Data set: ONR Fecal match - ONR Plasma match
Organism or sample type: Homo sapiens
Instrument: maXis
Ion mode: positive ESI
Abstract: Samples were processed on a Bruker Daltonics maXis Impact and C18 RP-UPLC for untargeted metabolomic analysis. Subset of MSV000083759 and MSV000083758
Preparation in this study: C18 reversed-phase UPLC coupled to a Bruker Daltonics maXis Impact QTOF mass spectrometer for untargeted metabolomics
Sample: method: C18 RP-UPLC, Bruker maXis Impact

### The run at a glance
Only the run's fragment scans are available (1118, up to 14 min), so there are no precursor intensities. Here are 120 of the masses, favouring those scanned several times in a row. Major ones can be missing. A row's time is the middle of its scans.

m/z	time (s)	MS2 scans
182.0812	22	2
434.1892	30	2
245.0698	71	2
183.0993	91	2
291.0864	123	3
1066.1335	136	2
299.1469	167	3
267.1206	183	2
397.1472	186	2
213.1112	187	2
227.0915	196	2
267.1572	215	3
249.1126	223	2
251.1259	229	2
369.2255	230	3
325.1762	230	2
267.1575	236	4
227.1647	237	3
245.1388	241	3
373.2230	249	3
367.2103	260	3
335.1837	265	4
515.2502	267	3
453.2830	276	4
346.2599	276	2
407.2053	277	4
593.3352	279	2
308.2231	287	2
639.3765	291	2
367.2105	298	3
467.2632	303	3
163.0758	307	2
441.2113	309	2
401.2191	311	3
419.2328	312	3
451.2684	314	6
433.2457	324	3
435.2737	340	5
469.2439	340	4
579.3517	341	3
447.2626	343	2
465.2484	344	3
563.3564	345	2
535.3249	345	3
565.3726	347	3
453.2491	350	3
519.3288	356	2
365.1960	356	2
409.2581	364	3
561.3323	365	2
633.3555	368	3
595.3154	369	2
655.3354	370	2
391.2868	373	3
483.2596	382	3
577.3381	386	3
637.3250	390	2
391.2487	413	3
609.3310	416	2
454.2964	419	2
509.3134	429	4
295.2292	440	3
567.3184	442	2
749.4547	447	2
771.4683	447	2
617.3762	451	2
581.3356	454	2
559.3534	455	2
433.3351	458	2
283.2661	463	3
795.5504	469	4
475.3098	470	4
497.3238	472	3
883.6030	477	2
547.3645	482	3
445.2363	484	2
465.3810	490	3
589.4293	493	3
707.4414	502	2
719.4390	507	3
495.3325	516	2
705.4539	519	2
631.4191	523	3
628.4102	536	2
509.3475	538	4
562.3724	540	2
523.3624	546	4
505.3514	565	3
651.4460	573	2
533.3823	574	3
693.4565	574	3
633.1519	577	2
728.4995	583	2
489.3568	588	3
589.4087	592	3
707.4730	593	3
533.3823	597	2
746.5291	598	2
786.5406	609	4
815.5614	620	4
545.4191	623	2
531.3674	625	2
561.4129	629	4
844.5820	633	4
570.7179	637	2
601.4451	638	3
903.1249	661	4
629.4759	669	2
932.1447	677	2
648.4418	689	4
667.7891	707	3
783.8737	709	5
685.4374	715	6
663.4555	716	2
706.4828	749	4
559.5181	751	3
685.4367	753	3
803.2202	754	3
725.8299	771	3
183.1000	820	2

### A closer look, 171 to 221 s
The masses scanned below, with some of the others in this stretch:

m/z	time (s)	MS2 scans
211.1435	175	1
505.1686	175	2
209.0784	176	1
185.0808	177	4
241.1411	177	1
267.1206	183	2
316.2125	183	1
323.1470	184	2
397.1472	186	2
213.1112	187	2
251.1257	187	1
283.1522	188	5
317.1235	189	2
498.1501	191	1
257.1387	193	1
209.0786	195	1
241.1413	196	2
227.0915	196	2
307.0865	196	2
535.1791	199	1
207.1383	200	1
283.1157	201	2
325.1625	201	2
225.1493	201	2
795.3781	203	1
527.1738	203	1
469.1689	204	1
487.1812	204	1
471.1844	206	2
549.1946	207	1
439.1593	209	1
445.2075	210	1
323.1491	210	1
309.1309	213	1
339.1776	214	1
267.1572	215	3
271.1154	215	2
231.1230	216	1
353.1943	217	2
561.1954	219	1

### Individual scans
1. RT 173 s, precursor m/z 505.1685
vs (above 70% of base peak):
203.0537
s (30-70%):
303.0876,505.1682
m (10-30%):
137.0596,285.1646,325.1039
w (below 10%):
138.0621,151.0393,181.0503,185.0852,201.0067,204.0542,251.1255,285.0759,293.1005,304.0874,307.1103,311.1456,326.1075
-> Mass differences fit C6H12O6 to 325.1039. [M+Na]+ of C23H30O11; probably Hovetrichoside A, COc1cc(C(CO)C(OC2OC(CO)C(O)C(O)C2O)c2ccc(O)c(OC)c2)ccc1O or a near isomer.
Ranked candidates for C23H30O11 [M+Na]+: Hovetrichoside A, COc1cc(C(CO)C(OC2OC(CO)C(O)C(O)C2O)c2ccc(O)c(OC)c2)ccc1O (0.34) | other (0.66)

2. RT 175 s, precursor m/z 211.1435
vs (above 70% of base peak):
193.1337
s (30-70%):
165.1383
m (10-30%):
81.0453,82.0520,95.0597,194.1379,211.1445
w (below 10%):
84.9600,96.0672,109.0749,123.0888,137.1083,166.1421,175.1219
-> C11H19N2O2+; most likely C11H18N2O2 as [M+H]+. No structure assigned. Likely class: Fatty Acyls.
Ranked candidates for C11H18N2O2 [M+H]+: 8-(1H-imidazol-5-yl)octanoic acid, O=C(O)CCCCCCCc1cnc[nH]1 (0.44) | other (0.56)

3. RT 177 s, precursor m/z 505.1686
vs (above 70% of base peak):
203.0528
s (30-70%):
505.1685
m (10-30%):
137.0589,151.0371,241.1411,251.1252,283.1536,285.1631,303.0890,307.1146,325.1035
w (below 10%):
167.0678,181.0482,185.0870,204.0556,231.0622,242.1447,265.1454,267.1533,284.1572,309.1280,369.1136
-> Mass differences fit C6H12O6 to 325.1035. Best ion formula, uncertain: C23H30NaO11+.

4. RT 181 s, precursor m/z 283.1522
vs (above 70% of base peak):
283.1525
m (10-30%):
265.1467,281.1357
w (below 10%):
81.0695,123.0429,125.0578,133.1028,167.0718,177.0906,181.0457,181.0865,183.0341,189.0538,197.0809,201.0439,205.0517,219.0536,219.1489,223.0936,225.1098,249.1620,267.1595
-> Mass differences fit H2S to 249.1620. By mass alone: 133.1028 C10H13+.

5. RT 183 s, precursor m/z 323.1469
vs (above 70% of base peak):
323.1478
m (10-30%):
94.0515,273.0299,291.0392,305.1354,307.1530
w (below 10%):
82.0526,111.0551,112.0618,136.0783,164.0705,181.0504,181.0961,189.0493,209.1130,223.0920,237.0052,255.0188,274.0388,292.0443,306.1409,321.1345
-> Mass differences fit H2O to 305.1354. Best ion formula, uncertain: C15H24NaO6+. This scan alone may not settle the call.

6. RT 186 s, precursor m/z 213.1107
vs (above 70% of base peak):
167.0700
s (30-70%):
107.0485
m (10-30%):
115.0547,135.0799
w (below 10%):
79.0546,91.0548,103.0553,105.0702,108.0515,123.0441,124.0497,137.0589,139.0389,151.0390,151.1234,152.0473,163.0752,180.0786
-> No annotation.

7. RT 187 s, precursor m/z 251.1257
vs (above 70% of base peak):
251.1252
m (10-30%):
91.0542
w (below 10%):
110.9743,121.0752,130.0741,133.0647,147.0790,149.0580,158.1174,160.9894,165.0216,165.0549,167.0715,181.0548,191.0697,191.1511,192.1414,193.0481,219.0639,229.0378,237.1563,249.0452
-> Ranked ion formulas (unconfirmed): C9H19N2O6+, score 0.15.

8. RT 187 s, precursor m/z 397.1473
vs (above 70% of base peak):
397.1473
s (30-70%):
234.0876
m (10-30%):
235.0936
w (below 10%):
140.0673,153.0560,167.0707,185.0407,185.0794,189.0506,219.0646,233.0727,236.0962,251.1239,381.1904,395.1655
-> Mass differences fit C6H10O5 to 235.0936. Tentatively Dihydrosyringin, COc1cc(CCCO)cc(OC)c1OC1OC(CO)C(O)C(O)C1O or a related isomer (C17H26O9, [M+Na]+). Likely class: Organooxygen compounds.

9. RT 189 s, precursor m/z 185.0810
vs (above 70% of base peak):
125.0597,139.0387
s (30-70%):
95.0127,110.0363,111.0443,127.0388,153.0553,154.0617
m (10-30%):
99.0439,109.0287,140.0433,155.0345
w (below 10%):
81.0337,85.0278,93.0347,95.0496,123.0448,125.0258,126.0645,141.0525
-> Composition C9H13O4+; not identified further. Likely class: Phenols.

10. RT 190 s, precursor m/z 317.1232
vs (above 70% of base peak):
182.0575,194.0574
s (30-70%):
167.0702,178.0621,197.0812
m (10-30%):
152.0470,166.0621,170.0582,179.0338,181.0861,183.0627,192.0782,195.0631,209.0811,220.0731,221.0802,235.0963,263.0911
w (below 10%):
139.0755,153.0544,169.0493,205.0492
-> C14H21O8+; most likely C14H20O8 as [M+H]+. No structure assigned.

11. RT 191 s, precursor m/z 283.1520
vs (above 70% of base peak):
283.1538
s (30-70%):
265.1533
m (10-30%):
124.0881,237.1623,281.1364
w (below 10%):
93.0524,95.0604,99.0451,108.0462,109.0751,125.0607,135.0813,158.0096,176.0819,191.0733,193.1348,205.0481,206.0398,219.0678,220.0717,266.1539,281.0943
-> Not annotated.

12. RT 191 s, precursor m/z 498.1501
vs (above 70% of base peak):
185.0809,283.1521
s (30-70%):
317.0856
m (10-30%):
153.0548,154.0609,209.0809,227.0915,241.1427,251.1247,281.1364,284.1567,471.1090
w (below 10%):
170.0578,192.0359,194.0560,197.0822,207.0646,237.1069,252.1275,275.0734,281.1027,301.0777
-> Unassigned.

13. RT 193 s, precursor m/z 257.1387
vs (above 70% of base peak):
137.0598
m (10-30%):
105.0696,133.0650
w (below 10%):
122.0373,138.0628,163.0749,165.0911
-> C13H21O5+; most likely C13H20O5 as [M+H]+. No structure assigned.
Ranked candidates for C13H20O5 [M+H]+: 2-[4-(3-Hydroxypropyl)-2-methoxyphenoxy]-1,3-propanediol, COc1cc(CCCO)ccc1OC(CO)CO (0.50) | other (0.50)

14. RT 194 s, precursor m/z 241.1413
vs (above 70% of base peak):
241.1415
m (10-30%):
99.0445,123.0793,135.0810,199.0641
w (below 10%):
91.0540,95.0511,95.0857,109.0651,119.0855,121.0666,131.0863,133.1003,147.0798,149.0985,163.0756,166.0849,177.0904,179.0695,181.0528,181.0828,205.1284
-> Unknown.

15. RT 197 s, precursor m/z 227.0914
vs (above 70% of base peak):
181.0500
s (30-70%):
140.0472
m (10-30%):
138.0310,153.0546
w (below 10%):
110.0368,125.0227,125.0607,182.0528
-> C11H15O5+; most likely C11H14O5 as [M+H]+. No structure assigned. Likely class: Organooxygen compounds.
Ranked candidates for C11H14O5 [M+H]+: COc1cc(C(=O)CCO)cc(OC)c1O (0.49) | 3-hydroxy-1-(3-hydroxy-4,5-dimethoxyphenyl)propan-1-one, COc1cc(C(=O)CCO)cc(O)c1OC (0.04) | other (0.47)

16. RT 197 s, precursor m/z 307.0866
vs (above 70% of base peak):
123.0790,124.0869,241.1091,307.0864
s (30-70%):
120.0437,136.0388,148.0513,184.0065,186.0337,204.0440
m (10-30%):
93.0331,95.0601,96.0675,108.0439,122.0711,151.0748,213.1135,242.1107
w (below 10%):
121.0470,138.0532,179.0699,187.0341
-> Likely Cc1cc(C)nc(NS(=O)(=O)c2ccc(NC=O)cc2)n1 (C13H14N4O3S, [M+H]+). Likely class: Benzene and substituted derivatives.
Ranked candidates for C13H14N4O3S [M+H]+: Cc1cc(C)nc(NS(=O)(=O)c2ccc(NC=O)cc2)n1 (0.71) | other (0.29)

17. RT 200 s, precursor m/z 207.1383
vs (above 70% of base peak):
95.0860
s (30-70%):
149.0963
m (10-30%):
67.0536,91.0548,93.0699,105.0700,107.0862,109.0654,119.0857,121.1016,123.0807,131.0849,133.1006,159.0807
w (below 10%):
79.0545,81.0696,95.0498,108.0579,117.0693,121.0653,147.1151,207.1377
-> Composition C13H19O2+; not identified further.

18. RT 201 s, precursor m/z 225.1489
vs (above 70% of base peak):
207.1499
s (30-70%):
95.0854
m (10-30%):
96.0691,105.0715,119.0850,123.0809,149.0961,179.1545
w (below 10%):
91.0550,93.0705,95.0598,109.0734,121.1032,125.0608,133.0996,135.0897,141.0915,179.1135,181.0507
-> Best ion formula, uncertain: C13H21O3+. This ion alone may not settle the call. Much of the strong signal is not assigned to this ion.

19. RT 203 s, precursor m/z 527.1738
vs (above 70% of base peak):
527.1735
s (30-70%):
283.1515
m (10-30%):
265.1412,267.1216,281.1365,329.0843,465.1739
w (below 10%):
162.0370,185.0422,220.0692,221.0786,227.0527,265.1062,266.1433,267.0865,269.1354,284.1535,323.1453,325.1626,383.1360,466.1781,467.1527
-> Mass differences fit C2H4O2 to 467.1527. C22H32NaO13+; most likely C22H32O13 as [M+Na]+. No structure assigned.
Ranked candidates for C22H32O13 [M+Na]+: COc1cc(CC(O)CO)ccc1OC1OC(COC(=O)CC(C)(O)CC(=O)O)C(O)C(O)C1O (in silico) (0.10) | other (0.90)

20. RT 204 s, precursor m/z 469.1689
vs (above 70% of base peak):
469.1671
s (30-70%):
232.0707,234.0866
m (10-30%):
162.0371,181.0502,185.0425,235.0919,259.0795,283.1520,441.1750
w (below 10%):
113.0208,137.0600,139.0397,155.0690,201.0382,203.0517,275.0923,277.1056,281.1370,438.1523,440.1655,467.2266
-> C20H30NaO11+; most likely C20H30O11 as [M+Na]+. No structure assigned.
Ranked candidates for C20H30O11 [M+Na]+: COc1cc(C=CCO)cc(OC)c1OC(CO)COC1OC(CO)C(O)C(O)C1O (0.41) | other (0.59)

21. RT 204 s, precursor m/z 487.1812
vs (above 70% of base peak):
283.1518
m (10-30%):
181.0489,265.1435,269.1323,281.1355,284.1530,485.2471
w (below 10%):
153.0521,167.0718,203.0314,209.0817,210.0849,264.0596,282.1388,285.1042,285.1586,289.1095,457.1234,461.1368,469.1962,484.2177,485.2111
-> Appears at about the same time as scan 19, and together they fit one molecule, C22H32O13, as [M+Na]+ there and [M+H-H2O]+ here. Going by this scan only: Best ion formula, uncertain: C20H32NaO12+. This ion alone may not settle the call.

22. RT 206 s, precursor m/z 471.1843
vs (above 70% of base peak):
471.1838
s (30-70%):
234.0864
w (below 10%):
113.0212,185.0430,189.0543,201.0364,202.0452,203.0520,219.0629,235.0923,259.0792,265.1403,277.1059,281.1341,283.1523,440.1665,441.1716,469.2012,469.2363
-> C20H32NaO11+; most likely C20H32O11 as [M+Na]+. No structure assigned.
Ranked candidates for C20H32O11 [M+Na]+: COc1cc(CCCO)cc(OC)c1OC(CO)COC1OC(CO)C(O)C(O)C1O (in silico) (0.16) | COc1cc(OC(CO)COC2OC(CO)C(O)C(O)C2O)c(OC)cc1CCCO (0.08) | other (0.76)

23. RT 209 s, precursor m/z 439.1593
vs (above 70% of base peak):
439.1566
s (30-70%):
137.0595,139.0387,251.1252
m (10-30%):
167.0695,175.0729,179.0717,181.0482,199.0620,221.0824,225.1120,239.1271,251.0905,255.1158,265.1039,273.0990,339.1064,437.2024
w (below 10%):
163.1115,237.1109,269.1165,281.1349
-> Ranked ion formulas (unconfirmed): C19H28NaO10+, score 0.18; C16H27N2O12+, score 0.16.

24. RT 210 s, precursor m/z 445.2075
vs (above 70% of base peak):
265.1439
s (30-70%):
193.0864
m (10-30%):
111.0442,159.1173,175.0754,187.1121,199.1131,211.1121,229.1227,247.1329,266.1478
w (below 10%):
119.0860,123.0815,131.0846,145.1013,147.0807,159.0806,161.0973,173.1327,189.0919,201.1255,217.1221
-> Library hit: CC(C=CC1(O)C2(C)COC1(C)CC(OC1OC(CO)C(O)C(O)C1O)C2)=CC(=O)O; C21H32O10; [M+H]+. Stereochemistry is not determined.

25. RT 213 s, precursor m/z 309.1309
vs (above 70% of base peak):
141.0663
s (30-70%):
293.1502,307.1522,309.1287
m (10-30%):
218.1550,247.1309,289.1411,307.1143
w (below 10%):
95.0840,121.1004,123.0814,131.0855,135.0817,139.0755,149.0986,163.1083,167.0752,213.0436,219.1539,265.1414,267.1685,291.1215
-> Best ion formula, uncertain: C12H17N6O4+. This spectrum alone may not be enough to confirm it.

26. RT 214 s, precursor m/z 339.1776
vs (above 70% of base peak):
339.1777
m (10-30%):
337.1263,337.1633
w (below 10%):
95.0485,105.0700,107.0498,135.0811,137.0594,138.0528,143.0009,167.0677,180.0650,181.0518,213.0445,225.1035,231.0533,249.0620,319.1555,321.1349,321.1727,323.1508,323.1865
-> Not annotated.

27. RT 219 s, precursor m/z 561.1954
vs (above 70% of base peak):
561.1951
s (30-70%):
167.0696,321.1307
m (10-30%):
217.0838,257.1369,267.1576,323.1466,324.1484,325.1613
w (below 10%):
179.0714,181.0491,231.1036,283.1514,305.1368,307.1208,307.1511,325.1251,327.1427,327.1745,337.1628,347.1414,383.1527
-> Ranked ion formulas (unconfirmed): C23H33N2O14+, score 0.13.

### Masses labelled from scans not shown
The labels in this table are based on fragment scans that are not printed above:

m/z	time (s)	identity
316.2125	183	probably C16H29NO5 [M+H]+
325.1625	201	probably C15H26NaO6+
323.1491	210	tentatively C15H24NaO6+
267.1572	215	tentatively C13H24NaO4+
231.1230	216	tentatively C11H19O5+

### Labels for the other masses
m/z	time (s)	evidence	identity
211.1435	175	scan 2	probably C11H18N2O2 [M+H]+
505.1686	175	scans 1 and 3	likely Hovetrichoside A or an isomer, C23H30O11 [M+Na]+
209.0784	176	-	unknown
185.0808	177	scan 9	C9H13O4+
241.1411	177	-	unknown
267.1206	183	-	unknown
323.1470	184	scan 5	tentatively C15H24NaO6+
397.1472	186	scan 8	tentatively Dihydrosyringin or an isomer, C17H26O9 [M+Na]+
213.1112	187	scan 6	unknown
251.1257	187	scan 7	unknown
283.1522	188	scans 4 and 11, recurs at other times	unknown (perhaps background, or a peak's tail)
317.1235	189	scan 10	probably C14H20O8 [M+H]+
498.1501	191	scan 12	unknown
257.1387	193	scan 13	probably C13H20O5 [M+H]+
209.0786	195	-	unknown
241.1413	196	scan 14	unknown
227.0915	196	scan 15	probably C11H14O5 [M+H]+
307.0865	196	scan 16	likely Cc1cc(C)nc(NS(=O)(=O)c2ccc(NC=O)cc2)n1, C13H14N4O3S [M+H]+
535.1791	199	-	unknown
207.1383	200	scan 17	C13H19O2+
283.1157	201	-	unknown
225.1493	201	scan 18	tentatively C13H21O3+ (the spectrum may be mixed)
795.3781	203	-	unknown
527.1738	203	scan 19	probably C22H32O13 [M+Na]+
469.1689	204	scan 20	probably C20H30O11 [M+Na]+
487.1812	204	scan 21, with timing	tentatively C20H32NaO12+, though it may just be [M+H-H2O]+ of the molecule that gives 527.1738 (C22H32O13)
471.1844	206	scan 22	probably C20H32O11 [M+Na]+
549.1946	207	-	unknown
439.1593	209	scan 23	unknown
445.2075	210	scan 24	putatively CC(C=CC1(O)C2(C)COC1(C)CC(OC1OC(CO)C(O)C(O)C1O)C2)=CC(=O)O or an isomer, C21H32O10 [M+H]+
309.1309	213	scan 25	tentatively C12H17N6O4+
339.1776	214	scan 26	unknown
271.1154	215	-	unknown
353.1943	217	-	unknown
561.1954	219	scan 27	unknown